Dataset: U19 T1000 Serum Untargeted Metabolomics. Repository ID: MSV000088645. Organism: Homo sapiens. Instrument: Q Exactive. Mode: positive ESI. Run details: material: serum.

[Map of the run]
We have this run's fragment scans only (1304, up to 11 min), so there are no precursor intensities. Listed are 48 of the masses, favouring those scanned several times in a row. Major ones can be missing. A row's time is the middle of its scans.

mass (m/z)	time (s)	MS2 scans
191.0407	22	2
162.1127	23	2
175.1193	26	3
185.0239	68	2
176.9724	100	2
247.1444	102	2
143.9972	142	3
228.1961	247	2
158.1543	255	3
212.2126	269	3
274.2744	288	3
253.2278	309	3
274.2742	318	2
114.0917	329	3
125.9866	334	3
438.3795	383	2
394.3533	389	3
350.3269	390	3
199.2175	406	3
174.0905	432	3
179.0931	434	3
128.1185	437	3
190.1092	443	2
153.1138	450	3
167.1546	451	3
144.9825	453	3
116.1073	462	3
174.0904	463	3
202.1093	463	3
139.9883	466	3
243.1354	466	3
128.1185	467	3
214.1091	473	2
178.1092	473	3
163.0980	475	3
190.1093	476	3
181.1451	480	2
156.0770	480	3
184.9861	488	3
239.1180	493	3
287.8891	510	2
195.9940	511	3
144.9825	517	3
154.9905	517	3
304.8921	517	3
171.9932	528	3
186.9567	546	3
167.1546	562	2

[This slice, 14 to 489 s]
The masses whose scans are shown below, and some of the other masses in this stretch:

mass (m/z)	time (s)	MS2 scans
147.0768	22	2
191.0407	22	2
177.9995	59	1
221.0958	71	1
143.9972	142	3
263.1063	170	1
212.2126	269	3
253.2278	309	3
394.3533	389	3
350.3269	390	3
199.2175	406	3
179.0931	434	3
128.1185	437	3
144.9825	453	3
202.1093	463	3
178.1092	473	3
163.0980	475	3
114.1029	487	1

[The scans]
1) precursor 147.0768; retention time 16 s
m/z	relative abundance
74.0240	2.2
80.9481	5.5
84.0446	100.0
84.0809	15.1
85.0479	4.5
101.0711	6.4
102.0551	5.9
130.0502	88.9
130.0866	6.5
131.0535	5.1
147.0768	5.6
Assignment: Putatively Glutamine (C5H10N2O3, [M+H]+): NC(=O)CCC(N)C(=O)O.
Peaks:
  147.0768 C5H11N2O3+ (precursor)
  130.0502 C5H8NO3+ (NH3 lost)
  102.0551 C4H8NO2+ (CH3NO lost)
  101.0711 C4H9N2O+ (CH2O2 lost)
  84.0446 C4H6NO+ (CH5NO2 lost)

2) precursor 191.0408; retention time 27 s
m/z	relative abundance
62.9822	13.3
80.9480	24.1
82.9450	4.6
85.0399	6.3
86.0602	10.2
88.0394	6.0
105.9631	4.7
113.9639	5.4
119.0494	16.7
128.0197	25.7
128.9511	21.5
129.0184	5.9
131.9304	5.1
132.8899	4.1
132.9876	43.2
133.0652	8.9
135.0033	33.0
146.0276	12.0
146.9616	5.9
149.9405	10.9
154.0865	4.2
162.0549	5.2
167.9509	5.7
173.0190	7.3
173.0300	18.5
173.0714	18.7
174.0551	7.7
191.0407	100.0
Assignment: Comes out with scan 1, and together they fit one molecule, C5H10N2O3, as [M+H]+ there and [M+2Na-H]+ here. From this scan alone: Losses from the precursor: H2O to 173.0300. By mass alone: 129.0184 C5H5O4+.

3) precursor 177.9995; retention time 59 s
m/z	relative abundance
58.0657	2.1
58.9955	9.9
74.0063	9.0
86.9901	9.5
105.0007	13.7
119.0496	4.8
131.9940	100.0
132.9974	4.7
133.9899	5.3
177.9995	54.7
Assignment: The ion is C5H8NO2S2+. (p = 0.99). Likely class: Carboxylic acids and derivatives.
Peaks:
  177.9995 C5H8NO2S2+ (precursor)
  131.9940 C4H6NS2+ (CH2O2 lost)
  105.0007 C3H5O2S+ (C2H3NS lost)
  86.9901 C3H3OS+ (C2H5NOS lost)
  74.0063 C2H4NS+
  58.9955 C2H3S+

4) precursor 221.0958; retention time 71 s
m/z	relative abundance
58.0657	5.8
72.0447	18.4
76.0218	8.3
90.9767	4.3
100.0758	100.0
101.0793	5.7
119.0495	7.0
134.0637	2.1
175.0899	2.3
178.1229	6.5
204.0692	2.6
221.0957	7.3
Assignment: The ion is C8H17N2O3S+. (p = 1.00). Likely class: Carboxylic acids and derivatives.
Peaks:
  221.0957 C8H17N2O3S+ (precursor)
  119.0495 C8H7O+
  100.0758 C5H10NO+
  76.0218 C2H6NS+
  72.0447 C3H6NO+
  58.0657 C3H8N+

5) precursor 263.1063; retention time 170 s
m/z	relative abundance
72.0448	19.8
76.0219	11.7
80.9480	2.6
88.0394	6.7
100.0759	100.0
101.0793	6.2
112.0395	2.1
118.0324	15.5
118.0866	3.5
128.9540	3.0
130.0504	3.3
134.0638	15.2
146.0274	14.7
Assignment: Ion C10H19N2O4S+, likely [M+H]+ of C10H18N2O4S; structure open. (p = 1.00). Likely class: Carboxylic acids and derivatives.
Peaks:
  146.0274 C5H8NO2S+
  134.0638 C5H12NOS+
  118.0324 C4H8NOS+
  100.0759 C5H10NO+
  88.0394 C3H6NO2+
  76.0219 C2H6NS+
  72.0448 C3H6NO+
Candidates for C10H18N2O4S [M+H]+, with the chance of each:
  2-acetamido-3-(diethylcarbamoylsulfanyl)propanoic acid, CCN(CC)C(=O)SCC(NC(C)=O)C(=O)O 39%
  not listed 61%

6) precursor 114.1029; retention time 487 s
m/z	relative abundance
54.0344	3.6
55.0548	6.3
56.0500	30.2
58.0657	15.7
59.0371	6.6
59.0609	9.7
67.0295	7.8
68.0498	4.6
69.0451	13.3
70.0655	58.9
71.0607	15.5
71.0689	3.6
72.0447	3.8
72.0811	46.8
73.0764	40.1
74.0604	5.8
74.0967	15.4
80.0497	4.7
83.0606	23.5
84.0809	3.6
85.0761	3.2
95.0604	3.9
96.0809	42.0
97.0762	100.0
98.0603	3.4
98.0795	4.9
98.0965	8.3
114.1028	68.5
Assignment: The ion is C5H12N3+. (p = 1.00).
Peaks:
  114.1028 C5H12N3+ (precursor)
  97.0762 C5H9N2+ (NH3 lost)
  83.0606 C4H7N2+ (CH5N lost)
  74.0967 C4H12N+ (CN2 lost)
  73.0764 C3H9N2+ (C2H3N lost)
  72.0811 C4H10N+ (CH2N2 lost)
  71.0607 C3H7N2+ (C2H5N lost)
  70.0655 C4H8N+ (CH4N2 lost)
  69.0451 C3H5N2+ (C2H7N lost)
  68.0498 C4H6N+ (CH6N2 lost)
  59.0609 C2H7N2+ (C3H5N lost)
  58.0657 C3H8N+ (C2H4N2 lost)
  56.0500 C3H6N+ (C2H6N2 lost)
  55.0548 C4H7+ (CH5N3 lost)

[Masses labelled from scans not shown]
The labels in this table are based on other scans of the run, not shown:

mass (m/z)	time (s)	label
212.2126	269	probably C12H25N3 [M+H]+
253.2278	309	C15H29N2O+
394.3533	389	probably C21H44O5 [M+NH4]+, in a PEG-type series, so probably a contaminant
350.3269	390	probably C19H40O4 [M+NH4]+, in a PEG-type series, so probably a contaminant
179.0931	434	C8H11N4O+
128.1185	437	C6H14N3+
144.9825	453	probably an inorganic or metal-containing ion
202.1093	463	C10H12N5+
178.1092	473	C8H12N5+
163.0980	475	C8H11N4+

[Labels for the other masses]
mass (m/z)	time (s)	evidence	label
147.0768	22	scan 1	putatively Glutamine, C5H10N2O3 [M+H]+
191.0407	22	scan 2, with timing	probably [M+2Na-H]+ of the molecule that gives 147.0768 (putatively Glutamine)
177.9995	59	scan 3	C5H8NO2S2+
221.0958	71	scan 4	C8H17N2O3S+
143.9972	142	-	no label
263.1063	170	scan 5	probably C10H18N2O4S [M+H]+
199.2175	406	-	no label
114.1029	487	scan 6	C5H12N3+

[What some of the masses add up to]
- At 22 s, 2 masses probably come from one molecule, putatively Glutamine (C5H10N2O3): 147.0768 [M+H]+ and 191.0407 [M+2Na-H]+.